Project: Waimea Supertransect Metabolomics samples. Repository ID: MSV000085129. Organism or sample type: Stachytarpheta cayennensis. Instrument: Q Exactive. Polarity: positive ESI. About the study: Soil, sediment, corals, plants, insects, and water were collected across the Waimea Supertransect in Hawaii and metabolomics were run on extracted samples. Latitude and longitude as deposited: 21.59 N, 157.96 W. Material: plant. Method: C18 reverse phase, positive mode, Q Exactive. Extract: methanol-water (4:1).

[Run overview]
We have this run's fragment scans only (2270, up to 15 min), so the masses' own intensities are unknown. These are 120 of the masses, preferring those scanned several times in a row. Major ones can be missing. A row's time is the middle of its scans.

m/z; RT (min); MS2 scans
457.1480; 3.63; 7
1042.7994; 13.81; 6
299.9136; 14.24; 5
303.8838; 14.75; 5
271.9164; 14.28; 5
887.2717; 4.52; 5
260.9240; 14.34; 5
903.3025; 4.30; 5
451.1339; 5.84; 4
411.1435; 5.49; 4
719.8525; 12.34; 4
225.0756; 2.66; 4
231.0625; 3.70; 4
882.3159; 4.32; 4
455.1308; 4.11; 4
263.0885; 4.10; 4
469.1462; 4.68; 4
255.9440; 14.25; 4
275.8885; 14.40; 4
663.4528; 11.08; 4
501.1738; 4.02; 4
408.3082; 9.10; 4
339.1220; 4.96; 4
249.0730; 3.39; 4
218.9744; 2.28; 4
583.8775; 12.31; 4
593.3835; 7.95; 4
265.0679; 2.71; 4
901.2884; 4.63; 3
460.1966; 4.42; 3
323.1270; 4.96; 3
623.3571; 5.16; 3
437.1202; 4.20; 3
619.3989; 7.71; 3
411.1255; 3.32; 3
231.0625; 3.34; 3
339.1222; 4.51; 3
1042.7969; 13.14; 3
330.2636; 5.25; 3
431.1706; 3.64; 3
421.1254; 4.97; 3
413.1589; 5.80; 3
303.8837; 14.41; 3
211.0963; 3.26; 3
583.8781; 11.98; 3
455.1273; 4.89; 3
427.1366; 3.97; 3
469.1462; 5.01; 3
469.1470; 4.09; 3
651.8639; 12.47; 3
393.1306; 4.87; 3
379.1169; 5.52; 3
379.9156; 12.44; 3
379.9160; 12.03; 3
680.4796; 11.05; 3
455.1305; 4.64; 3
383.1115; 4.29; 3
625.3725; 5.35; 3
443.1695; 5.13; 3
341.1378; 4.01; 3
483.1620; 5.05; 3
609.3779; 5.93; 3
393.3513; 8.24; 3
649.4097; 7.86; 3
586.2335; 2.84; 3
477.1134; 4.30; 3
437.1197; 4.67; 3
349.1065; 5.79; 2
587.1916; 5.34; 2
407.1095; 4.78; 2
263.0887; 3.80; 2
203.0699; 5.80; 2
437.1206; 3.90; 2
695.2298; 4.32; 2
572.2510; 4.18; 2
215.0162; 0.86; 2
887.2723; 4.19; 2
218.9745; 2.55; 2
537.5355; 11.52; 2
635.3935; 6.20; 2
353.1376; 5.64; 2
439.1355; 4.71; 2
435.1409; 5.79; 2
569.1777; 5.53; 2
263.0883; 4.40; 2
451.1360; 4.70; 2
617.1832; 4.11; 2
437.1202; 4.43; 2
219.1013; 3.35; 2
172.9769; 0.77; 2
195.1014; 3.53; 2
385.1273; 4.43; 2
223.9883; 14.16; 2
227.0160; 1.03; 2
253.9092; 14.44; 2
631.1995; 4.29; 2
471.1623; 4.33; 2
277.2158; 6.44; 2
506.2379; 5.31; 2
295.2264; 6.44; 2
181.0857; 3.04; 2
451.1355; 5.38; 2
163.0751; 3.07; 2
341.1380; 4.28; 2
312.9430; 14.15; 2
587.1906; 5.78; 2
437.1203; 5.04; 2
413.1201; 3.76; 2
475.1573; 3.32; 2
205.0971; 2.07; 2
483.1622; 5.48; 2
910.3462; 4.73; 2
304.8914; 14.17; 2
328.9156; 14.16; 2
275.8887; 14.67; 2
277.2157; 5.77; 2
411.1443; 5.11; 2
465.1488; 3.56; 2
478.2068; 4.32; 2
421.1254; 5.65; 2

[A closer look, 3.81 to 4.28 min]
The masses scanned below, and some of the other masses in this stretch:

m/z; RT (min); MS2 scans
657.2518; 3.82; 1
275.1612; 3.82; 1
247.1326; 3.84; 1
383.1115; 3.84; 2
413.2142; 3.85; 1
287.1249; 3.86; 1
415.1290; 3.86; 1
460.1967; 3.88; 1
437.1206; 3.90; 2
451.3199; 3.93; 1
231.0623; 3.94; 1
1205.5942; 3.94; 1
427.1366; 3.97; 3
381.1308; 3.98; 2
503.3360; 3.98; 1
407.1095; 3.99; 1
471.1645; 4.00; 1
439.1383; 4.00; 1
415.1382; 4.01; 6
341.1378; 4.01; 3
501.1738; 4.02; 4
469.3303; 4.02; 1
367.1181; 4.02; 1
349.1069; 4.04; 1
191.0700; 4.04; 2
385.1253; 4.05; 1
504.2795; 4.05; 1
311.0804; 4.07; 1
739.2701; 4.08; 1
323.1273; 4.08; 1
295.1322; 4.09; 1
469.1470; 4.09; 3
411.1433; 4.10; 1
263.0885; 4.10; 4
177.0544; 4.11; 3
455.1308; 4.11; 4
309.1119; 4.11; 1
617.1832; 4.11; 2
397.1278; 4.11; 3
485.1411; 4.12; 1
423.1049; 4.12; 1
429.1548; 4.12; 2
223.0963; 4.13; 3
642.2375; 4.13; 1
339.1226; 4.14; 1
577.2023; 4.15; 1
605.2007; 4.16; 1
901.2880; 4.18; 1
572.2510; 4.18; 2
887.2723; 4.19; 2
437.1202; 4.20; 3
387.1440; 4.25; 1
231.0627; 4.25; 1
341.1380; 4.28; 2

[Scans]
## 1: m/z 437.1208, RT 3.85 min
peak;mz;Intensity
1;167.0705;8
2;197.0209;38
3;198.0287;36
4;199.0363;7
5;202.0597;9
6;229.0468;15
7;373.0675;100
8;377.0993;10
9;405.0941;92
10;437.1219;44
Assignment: C22H22NaO8+; most likely C22H22O8 as [M+Na]+. No structure assigned.
Fragment ions: 437.1219 = precursor; 405.0941 = C21H18NaO7+ (loss of CH4O); 377.0993 = C20H18NaO6+ (loss of C2H4O2); 229.0468 = C11H10NaO4+; 199.0363 = C10H8NaO3+; 198.0287 = C10H7NaO3+•; 197.0209 = C10H6NaO3+; 167.0705 = C9H11O3+

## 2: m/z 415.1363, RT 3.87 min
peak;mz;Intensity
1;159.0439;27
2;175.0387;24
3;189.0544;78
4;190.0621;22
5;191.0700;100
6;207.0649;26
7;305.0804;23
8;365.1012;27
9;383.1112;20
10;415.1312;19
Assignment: Formula candidates: C20H24NaO8+ 0.64. If right, neutral C20H24O8, [M+Na]+. Assuming C20H24NaO8+: assigned product ions: 383.1112 C19H20NaO7+, 305.0804 C19H13O4+, 207.0649 C11H11O4+, 191.0700 C11H11O3+, 189.0544 C11H9O3+, 175.0387 C10H7O3+, 159.0439 C10H7O2+. Losses from the precursor: CH4O to 383.1112.

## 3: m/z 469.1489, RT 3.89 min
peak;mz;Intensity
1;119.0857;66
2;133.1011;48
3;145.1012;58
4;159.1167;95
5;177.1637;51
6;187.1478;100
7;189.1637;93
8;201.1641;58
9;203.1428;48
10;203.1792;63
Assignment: Formula candidates: C25H25O9+ 0.88. Assuming C25H25O9+: assigned ions: 203.1428 C14H19O+, 187.1478 C14H19+, 159.1167 C12H15+, 145.1012 C11H13+, 133.1011 C10H13+, 119.0857 C9H11+.

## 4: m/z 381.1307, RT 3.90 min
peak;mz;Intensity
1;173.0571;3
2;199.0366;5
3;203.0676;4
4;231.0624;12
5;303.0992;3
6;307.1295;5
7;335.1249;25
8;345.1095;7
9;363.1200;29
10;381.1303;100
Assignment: Best ion formula, uncertain: C20H22NaO6+.
Fragment ions: 381.1303 = precursor; 363.1200 = C20H20NaO5+ (loss of H2O); 335.1249 = C19H20NaO4+ (loss of CH2O2); 303.0992 = C18H16NaO3+ (loss of C2H6O3); 231.0624 = C11H12NaO4+; 203.0676 = C10H12NaO3+; 199.0366 = C10H8NaO3+; 173.0571 = C9H10NaO2+

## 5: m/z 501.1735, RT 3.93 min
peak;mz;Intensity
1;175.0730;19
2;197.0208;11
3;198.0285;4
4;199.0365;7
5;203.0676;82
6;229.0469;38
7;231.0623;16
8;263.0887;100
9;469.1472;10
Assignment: Formula candidates: C24H30NaO10+ 0.15.

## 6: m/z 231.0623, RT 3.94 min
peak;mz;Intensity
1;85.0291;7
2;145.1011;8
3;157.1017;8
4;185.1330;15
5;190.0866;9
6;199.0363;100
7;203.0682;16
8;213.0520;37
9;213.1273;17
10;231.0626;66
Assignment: C11H12NaO4+; most likely C11H12O4 as [M+Na]+. No structure assigned. This scan alone may not settle the call.
Fragment ions: 231.0626 = precursor; 213.0520 = C11H10NaO3+ (loss of H2O); 203.0682 = C10H12NaO3+ (loss of CO); 199.0363 = C10H8NaO3+ (loss of CH4O); 85.0291 = C4H5O2+

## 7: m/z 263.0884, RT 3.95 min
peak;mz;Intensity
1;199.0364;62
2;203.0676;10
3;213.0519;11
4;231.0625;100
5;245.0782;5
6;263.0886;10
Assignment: Best ion formula, uncertain: C12H16NaO5+. Possibly formed in the source.
Fragment ions: 263.0886 = precursor; 245.0782 = C12H14NaO4+ (loss of H2O); 231.0625 = C11H12NaO4+ (loss of CH4O); 203.0676 = C10H12NaO3+ (loss of C2H4O2)

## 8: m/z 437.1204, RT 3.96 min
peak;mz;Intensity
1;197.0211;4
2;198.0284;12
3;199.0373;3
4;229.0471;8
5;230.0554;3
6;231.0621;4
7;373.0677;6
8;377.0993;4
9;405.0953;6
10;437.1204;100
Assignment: C22H22NaO8+; most likely C22H22O8 as [M+Na]+. No structure assigned.
Fragment ions: 437.1204 = precursor; 405.0953 = C21H18NaO7+ (loss of CH4O); 377.0993 = C20H18NaO6+ (loss of C2H4O2); 230.0554 = C11H11NaO4+•; 229.0471 = C11H10NaO4+; 199.0373 = C10H8NaO3+; 198.0284 = C10H7NaO3+•; 197.0211 = C10H6NaO3+

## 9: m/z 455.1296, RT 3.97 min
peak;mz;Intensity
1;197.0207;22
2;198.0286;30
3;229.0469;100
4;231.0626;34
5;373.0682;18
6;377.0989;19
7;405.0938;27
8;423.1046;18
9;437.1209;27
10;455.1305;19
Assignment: Best ion formula, uncertain: C22H24NaO9+.
Fragment ions: 455.1305 = precursor; 437.1209 = C22H22NaO8+ (loss of H2O); 423.1046 = C21H20NaO8+ (loss of CH4O); 377.0989 = C20H18NaO6+ (loss of C2H6O3); 231.0626 = C11H12NaO4+; 229.0469 = C11H10NaO4+; 198.0286 = C10H7NaO3+•; 197.0207 = C10H6NaO3+

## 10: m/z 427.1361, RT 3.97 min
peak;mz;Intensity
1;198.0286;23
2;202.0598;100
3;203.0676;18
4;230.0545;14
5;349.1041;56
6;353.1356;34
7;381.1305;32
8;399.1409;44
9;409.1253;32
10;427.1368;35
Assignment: Likely calcium adduct ion: CaC15H28N2O8Na+.

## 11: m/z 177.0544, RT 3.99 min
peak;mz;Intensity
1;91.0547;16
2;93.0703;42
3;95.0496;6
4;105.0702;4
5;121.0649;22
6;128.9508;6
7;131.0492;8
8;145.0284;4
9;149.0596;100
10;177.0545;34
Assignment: The ion is C10H9O3+. Class: Benzofurans.
Fragment ions: 177.0545 = precursor; 149.0596 = C9H9O2+ (loss of CO); 145.0284 = C9H5O2+ (loss of CH4O); 131.0492 = C9H7O+ (loss of CH2O2); 121.0649 = C8H9O+ (loss of C2O2); 105.0702 = C8H9+ (loss of C2O3); 95.0496 = C6H7O+ (loss of C4H2O2); 93.0703 = C7H9+ (loss of C3O3); 91.0547 = C7H7+ (loss of C3H2O3)

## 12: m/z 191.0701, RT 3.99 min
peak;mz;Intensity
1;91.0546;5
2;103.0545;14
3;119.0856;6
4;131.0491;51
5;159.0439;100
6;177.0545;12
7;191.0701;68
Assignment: The ion is C11H11O3+.
Fragment ions: 191.0701 = precursor; 177.0545 = C10H9O3+ (loss of CH2); 159.0439 = C10H7O2+ (loss of CH4O); 131.0491 = C9H7O+ (loss of C2H4O2); 119.0856 = C9H11+ (loss of C2O3); 103.0545 = C8H7+ (loss of C3H4O3); 91.0546 = C7H7+

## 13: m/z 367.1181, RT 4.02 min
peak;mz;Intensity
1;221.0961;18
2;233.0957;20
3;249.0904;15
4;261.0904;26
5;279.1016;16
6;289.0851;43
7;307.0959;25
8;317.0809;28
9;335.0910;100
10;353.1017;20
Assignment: C21H19O6+; most likely C21H18O6 as [M+H]+. No structure assigned.
Fragment ions: 353.1017 = C20H17O6+ (loss of CH2); 335.0910 = C20H15O5+ (loss of CH4O); 317.0809 = C20H13O4+; 307.0959 = C19H15O4+ (loss of C2H4O2); 279.1016 = C18H15O3+ (loss of C3H4O3); 249.0904 = C17H13O2+; 233.0957 = C17H13O+; 221.0961 = C16H13O+

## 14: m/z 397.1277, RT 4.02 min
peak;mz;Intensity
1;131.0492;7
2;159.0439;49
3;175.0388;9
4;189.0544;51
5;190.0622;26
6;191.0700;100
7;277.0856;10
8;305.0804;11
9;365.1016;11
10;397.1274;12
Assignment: The ion is C22H21O7+.
Fragment ions: 397.1274 = precursor; 365.1016 = C21H17O6+ (loss of CH4O); 305.0804 = C19H13O4+ (loss of C3H8O3); 277.0856 = C18H13O3+; 191.0700 = C11H11O3+; 190.0622 = C11H10O3+•; 189.0544 = C11H9O3+; 175.0388 = C10H7O3+; 159.0439 = C10H7O2+; 131.0492 = C9H7O+

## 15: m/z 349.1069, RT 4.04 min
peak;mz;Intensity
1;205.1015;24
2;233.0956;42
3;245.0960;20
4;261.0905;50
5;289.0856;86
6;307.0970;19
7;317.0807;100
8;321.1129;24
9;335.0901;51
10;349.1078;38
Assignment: The ion is C21H17O5+.
Fragment ions: 349.1078 = precursor; 321.1129 = C20H17O4+ (loss of CO); 317.0807 = C20H13O4+ (loss of CH4O); 307.0970 = C19H15O4+ (loss of C2H2O); 289.0856 = C19H13O3+ (loss of C2H4O2); 261.0905 = C18H13O2+ (loss of C3H4O3); 245.0960 = C18H13O+; 233.0956 = C17H13O+; 205.1015 = C16H13+

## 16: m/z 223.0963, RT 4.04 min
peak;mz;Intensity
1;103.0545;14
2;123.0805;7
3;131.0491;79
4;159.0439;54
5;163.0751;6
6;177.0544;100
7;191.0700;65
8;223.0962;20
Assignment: C12H15O4+; most likely C12H14O4 as [M+H]+. No structure assigned.
Ranked candidates for C12H14O4 [M+H]+: dimethyl 2-benzylpropanedioate, COC(=O)C(Cc1ccccc1)C(=O)OC, p=0.06; dimethyl 3,3a,6,6a-tetrahydropentalene-1,4-dicarboxylate, COC(=O)C1=CCC2C(C(=O)OC)=CCC12, p=0.04; not listed, p=0.90
Fragment ions: 223.0962 = precursor; 191.0700 = C11H11O3+ (loss of CH4O); 177.0544 = C10H9O3+ (loss of C2H6O); 163.0751 = C10H11O2+ (loss of C2H4O2); 159.0439 = C10H7O2+; 131.0491 = C9H7O+ (loss of C3H8O3); 123.0805 = C8H11O+; 103.0545 = C8H7+

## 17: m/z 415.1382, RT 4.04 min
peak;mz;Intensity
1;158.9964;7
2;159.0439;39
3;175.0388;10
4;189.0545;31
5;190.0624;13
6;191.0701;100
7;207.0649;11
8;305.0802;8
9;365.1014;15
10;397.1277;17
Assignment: The ion is C22H23O8+.
Fragment ions: 397.1277 = C22H21O7+ (loss of H2O); 365.1014 = C21H17O6+; 305.0802 = C19H13O4+; 207.0649 = C11H11O4+; 191.0701 = C11H11O3+; 190.0624 = C11H10O3+•; 189.0545 = C11H9O3+; 175.0388 = C10H7O3+; 159.0439 = C10H7O2+

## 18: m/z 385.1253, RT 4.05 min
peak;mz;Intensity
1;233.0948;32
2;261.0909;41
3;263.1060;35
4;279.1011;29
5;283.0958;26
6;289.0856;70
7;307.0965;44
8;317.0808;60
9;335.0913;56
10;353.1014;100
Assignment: Likely calcium adduct ion: CaC15H25N2O7+.

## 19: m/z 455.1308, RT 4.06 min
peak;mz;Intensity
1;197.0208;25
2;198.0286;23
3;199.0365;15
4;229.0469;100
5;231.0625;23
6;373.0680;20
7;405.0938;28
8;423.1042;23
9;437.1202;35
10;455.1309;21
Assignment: Best ion formula, uncertain: C22H24NaO9+.
Fragment ions: 455.1309 = precursor; 437.1202 = C22H22NaO8+ (loss of H2O); 423.1042 = C21H20NaO8+ (loss of CH4O); 231.0625 = C11H12NaO4+; 229.0469 = C11H10NaO4+; 199.0365 = C10H8NaO3+; 198.0286 = C10H7NaO3+•; 197.0208 = C10H6NaO3+

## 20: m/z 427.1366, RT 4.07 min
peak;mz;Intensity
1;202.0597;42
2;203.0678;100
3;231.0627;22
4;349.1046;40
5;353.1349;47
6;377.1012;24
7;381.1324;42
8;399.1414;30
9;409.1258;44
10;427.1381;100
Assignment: Likely calcium adduct ion: CaC15H28N2O8Na+.

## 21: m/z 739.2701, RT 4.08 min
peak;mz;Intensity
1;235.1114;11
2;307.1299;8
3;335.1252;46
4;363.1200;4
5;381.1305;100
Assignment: Formula candidates: C40H44NaO12+ 0.31.

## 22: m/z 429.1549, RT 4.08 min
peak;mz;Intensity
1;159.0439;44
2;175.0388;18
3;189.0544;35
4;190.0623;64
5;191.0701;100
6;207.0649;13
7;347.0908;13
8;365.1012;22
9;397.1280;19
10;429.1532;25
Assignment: Likely calcium adduct ion: CaC16H34O8Cl+.

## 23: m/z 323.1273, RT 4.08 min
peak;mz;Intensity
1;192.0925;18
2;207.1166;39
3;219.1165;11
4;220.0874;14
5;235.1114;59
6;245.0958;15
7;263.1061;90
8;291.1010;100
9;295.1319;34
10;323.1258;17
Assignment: The ion is C20H19O4+.
Fragment ions: 323.1258 = precursor; 291.1010 = C19H15O3+ (loss of CH4O); 263.1061 = C18H15O2+ (loss of C2H4O2); 245.0958 = C18H13O+ (loss of C2H6O3); 235.1114 = C17H15O+ (loss of C3H4O3); 219.1165 = C17H15+; 207.1166 = C16H15+

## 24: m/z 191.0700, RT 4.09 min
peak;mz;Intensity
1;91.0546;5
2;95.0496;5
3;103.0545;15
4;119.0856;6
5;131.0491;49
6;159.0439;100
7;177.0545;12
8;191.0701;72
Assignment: The ion is C11H11O3+.
Fragment ions: 191.0701 = precursor; 177.0545 = C10H9O3+ (loss of CH2); 159.0439 = C10H7O2+ (loss of CH4O); 131.0491 = C9H7O+ (loss of C2H4O2); 119.0856 = C9H11+ (loss of C2O3); 103.0545 = C8H7+ (loss of C3H4O3); 95.0496 = C6H7O+ (loss of C5H4O2); 91.0546 = C7H7+

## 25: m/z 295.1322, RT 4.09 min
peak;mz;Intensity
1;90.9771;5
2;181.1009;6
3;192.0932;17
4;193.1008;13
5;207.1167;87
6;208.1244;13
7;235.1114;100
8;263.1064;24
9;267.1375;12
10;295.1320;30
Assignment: The ion is C19H19O3+.
Fragment ions: 295.1320 = precursor; 267.1375 = C18H19O2+ (loss of CO); 263.1064 = C18H15O2+ (loss of CH4O); 235.1114 = C17H15O+ (loss of C2H4O2); 208.1244 = C16H16+•; 207.1167 = C16H15+ (loss of C3H4O3); 193.1008 = C15H13+; 192.0932 = C15H12+•; 181.1009 = C14H13+

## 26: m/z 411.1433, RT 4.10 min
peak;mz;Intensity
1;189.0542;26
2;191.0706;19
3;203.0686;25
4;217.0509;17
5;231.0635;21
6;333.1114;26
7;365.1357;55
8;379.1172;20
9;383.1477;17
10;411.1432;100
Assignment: The ion is C23H23O7+.

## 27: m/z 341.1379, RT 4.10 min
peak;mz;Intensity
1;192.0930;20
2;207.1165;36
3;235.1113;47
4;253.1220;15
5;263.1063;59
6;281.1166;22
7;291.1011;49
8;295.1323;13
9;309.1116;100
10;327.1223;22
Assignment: The ion is C20H21O5+.
Fragment ions: 327.1223 = C19H19O5+ (loss of CH2); 309.1116 = C19H17O4+ (loss of CH4O); 295.1323 = C19H19O3+ (loss of CH2O2); 291.1011 = C19H15O3+; 263.1063 = C18H15O2+ (loss of C2H6O3); 253.1220 = C17H17O2+ (loss of C3H4O3); 235.1113 = C17H15O+; 207.1165 = C16H15+; 192.0930 = C15H12+•

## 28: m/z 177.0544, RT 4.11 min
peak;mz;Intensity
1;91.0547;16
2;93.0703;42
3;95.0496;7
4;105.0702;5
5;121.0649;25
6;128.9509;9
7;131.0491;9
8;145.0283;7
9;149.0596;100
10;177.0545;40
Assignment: The ion is C10H9O3+. Class: Benzofurans.
Fragment ions: 177.0545 = precursor; 149.0596 = C9H9O2+ (loss of CO); 145.0283 = C9H5O2+ (loss of CH4O); 131.0491 = C9H7O+ (loss of CH2O2); 121.0649 = C8H9O+ (loss of C2O2); 105.0702 = C8H9+ (loss of C2O3); 95.0496 = C6H7O+ (loss of C4H2O2); 93.0703 = C7H9+ (loss of C3O3); 91.0547 = C7H7+ (loss of C3H2O3)

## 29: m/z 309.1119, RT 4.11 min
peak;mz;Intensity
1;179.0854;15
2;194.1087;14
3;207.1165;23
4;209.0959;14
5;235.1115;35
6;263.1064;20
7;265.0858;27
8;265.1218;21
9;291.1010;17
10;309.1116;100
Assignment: The ion is C19H17O4+.
Fragment ions: 309.1116 = precursor; 291.1010 = C19H15O3+ (loss of H2O); 265.1218 = C18H17O2+ (loss of CO2); 265.0858 = C17H13O3+ (loss of C2H4O); 263.1064 = C18H15O2+ (loss of CH2O2); 235.1115 = C17H15O+ (loss of C2H2O3); 209.0959 = C15H13O+; 207.1165 = C16H15+; 194.1087 = C15H14+•; 179.0854 = C14H11+

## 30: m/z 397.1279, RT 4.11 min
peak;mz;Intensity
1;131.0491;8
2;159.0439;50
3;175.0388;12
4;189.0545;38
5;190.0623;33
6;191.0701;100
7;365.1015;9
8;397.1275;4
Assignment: The ion is C22H21O7+.
Fragment ions: 397.1275 = precursor; 365.1015 = C21H17O6+ (loss of CH4O); 191.0701 = C11H11O3+; 190.0623 = C11H10O3+•; 189.0545 = C11H9O3+; 175.0388 = C10H7O3+; 159.0439 = C10H7O2+; 131.0491 = C9H7O+

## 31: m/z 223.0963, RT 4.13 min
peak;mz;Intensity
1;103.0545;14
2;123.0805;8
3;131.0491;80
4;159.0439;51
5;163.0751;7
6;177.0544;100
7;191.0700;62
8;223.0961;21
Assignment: The ion is C12H15O4+.
Fragment ions: 223.0961 = precursor; 191.0700 = C11H11O3+ (loss of CH4O); 177.0544 = C10H9O3+ (loss of C2H6O); 163.0751 = C10H11O2+ (loss of C2H4O2); 159.0439 = C10H7O2+; 131.0491 = C9H7O+ (loss of C3H8O3); 123.0805 = C8H11O+; 103.0545 = C8H7+

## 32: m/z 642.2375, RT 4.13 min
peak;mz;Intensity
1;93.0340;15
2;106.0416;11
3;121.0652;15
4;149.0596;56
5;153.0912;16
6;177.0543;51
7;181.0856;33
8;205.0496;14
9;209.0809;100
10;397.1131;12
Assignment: Best ion formula, uncertain: C29H40NO15+.
Fragment ions: 397.1131 = C18H21O10+; 209.0809 = C11H13O4+; 205.0496 = C11H9O4+; 181.0856 = C10H13O3+; 177.0543 = C10H9O3+; 153.0912 = C9H13O2+; 149.0596 = C9H9O2+; 121.0652 = C8H9O+; 106.0416 = C7H6O+•; 93.0340 = C6H5O+

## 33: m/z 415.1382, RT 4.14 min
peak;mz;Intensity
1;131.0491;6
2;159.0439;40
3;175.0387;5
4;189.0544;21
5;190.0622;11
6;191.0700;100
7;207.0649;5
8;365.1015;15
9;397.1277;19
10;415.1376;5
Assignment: The ion is C22H23O8+.
Fragment ions: 415.1376 = precursor; 397.1277 = C22H21O7+ (loss of H2O); 365.1015 = C21H17O6+; 207.0649 = C11H11O4+; 191.0700 = C11H11O3+; 190.0622 = C11H10O3+•; 189.0544 = C11H9O3+; 175.0387 = C10H7O3+; 159.0439 = C10H7O2+; 131.0491 = C9H7O+

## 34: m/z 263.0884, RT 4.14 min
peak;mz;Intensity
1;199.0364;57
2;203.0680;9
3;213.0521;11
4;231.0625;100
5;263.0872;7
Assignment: Formula candidates: C12H16NaO5+ 0.23; C9H20KO6+ 0.17. Losses from the precursor: CH4O to 231.0625.

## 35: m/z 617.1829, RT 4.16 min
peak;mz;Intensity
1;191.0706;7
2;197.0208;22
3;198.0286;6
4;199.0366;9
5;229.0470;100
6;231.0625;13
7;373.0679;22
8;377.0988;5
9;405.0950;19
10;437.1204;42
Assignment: C28H34NaO14+; most likely C28H34O14 as [M+Na]+. No structure assigned.
Fragment ions: 437.1204 = C22H22NaO8+; 405.0950 = C21H18NaO7+; 377.0988 = C20H18NaO6+; 231.0625 = C11H12NaO4+; 229.0470 = C11H10NaO4+; 199.0366 = C10H8NaO3+; 197.0208 = C10H6NaO3+; 191.0706 = C11H11O3+

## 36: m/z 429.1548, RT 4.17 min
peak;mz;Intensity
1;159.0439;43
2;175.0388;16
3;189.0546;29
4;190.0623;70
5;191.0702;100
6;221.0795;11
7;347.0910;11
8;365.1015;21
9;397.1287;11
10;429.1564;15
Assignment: Likely calcium adduct ion: CaC16H34O8Cl+.

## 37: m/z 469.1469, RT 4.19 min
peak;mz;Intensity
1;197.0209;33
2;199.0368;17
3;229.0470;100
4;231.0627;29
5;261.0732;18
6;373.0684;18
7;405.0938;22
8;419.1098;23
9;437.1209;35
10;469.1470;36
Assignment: Formula candidates: C23H26NaO9+ 0.59. If right, neutral C23H26O9, [M+Na]+. Assuming C23H26NaO9+: peaks explained: 437.1209 C22H22NaO8+, 261.0732 C12H14NaO5+, 231.0627 C11H12NaO4+, 229.0470 C11H10NaO4+, 199.0368 C10H8NaO3+, 197.0209 C10H6NaO3+. Losses from the precursor: CH4O to 437.1209.

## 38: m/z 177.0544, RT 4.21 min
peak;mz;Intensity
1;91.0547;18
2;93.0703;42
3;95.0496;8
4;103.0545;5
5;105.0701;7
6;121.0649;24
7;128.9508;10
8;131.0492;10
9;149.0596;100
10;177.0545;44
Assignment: The ion is C10H9O3+.
Fragment ions: 177.0545 = precursor; 149.0596 = C9H9O2+ (loss of CO); 131.0492 = C9H7O+ (loss of CH2O2); 121.0649 = C8H9O+ (loss of C2O2); 105.0701 = C8H9+ (loss of C2O3); 103.0545 = C8H7+ (loss of C2H2O3); 95.0496 = C6H7O+ (loss of C4H2O2); 93.0703 = C7H9+ (loss of C3O3); 91.0547 = C7H7+ (loss of C3H2O3)

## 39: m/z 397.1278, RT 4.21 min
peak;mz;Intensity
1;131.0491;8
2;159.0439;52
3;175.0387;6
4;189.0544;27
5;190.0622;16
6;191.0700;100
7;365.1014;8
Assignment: The ion is C22H21O7+.
Fragment ions: 365.1014 = C21H17O6+ (loss of CH4O); 191.0700 = C11H11O3+; 190.0622 = C11H10O3+•; 189.0544 = C11H9O3+; 175.0387 = C10H7O3+; 159.0439 = C10H7O2+; 131.0491 = C9H7O+

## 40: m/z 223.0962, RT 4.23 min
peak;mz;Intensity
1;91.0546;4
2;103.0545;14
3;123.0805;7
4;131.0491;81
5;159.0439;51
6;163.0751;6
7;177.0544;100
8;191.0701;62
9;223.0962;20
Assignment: The ion is C12H15O4+.
Fragment ions: 223.0962 = precursor; 191.0701 = C11H11O3+ (loss of CH4O); 177.0544 = C10H9O3+ (loss of C2H6O); 163.0751 = C10H11O2+ (loss of C2H4O2); 159.0439 = C10H7O2+; 131.0491 = C9H7O+ (loss of C3H8O3); 123.0805 = C8H11O+; 103.0545 = C8H7+; 91.0546 = C7H7+

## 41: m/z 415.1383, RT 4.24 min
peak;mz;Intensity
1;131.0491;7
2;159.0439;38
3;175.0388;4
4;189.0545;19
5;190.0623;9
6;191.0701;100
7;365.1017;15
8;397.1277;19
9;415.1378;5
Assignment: The ion is C22H23O8+.
Fragment ions: 415.1378 = precursor; 397.1277 = C22H21O7+ (loss of H2O); 365.1017 = C21H17O6+; 191.0701 = C11H11O3+; 189.0545 = C11H9O3+; 175.0388 = C10H7O3+; 159.0439 = C10H7O2+; 131.0491 = C9H7O+

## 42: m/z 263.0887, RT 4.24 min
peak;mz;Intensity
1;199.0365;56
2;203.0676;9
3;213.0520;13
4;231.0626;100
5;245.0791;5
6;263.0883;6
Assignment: The ion is C12H16NaO5+. Another ion of the same compound would help confirm this.
Fragment ions: 263.0883 = precursor; 245.0791 = C12H14NaO4+ (loss of H2O); 231.0626 = C11H12NaO4+ (loss of CH4O); 203.0676 = C10H12NaO3+ (loss of C2H4O2)

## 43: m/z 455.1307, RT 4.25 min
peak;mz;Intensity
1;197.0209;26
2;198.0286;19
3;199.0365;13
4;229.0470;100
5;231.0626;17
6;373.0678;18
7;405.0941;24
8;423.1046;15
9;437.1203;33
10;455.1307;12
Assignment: Best ion formula, uncertain: C22H24NaO9+.
Fragment ions: 455.1307 = precursor; 437.1203 = C22H22NaO8+ (loss of H2O); 423.1046 = C21H20NaO8+ (loss of CH4O); 231.0626 = C11H12NaO4+; 229.0470 = C11H10NaO4+; 199.0365 = C10H8NaO3+; 198.0286 = C10H7NaO3+•; 197.0209 = C10H6NaO3+

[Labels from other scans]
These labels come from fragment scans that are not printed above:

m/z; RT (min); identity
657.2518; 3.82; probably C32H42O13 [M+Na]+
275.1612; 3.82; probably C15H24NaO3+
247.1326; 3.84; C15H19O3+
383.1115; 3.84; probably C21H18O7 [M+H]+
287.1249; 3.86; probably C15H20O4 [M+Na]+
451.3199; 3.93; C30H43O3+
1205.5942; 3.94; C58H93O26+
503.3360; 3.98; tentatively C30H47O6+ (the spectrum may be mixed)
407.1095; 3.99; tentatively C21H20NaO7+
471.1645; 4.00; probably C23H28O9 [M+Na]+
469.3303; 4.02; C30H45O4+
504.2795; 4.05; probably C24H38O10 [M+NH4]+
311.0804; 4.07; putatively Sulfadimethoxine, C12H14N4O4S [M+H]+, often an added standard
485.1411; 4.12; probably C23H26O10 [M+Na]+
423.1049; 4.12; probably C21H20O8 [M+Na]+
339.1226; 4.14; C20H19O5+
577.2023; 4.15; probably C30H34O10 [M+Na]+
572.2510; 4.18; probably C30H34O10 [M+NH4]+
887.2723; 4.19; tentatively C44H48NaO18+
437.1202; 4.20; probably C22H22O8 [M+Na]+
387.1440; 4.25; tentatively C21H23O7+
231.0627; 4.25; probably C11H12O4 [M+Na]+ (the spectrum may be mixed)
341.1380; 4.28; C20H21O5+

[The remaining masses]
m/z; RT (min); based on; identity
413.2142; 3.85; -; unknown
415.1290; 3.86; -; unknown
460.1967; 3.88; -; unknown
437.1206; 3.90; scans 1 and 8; probably C22H22O8 [M+Na]+
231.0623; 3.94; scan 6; probably C11H12O4 [M+Na]+
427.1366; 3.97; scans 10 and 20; probably a calcium adduct ion
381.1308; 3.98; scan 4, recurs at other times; tentatively C20H22NaO6+ (perhaps background, or a peak's tail)
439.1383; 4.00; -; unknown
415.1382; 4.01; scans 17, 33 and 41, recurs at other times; C22H23O8+ (perhaps background, or a peak's tail)
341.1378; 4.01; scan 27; C20H21O5+
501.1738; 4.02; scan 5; unknown
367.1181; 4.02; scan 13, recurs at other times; probably C21H18O6 [M+H]+ (perhaps background, or a peak's tail)
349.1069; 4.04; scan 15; C21H17O5+
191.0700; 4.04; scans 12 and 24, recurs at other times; C11H11O3+ (perhaps background, or a peak's tail)
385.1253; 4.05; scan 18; probably a calcium adduct ion
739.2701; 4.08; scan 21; unknown
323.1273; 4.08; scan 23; C20H19O4+
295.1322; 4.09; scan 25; C19H19O3+
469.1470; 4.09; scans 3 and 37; unknown
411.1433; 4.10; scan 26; probably C23H23O7+
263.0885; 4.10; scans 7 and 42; tentatively C12H16NaO5+
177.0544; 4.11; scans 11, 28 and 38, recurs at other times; C10H9O3+ (perhaps background, or a peak's tail)
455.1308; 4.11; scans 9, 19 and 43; tentatively C22H24NaO9+
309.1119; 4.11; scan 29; C19H17O4+
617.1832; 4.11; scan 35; probably C28H34O14 [M+Na]+
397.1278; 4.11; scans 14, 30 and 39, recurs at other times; C22H21O7+ (perhaps background, or a peak's tail)
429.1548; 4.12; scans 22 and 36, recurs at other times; probably a calcium adduct ion (perhaps background, or a peak's tail)
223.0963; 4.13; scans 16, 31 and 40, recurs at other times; probably C12H14O4 [M+H]+ (perhaps background, or a peak's tail)
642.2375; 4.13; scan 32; tentatively C29H40NO15+
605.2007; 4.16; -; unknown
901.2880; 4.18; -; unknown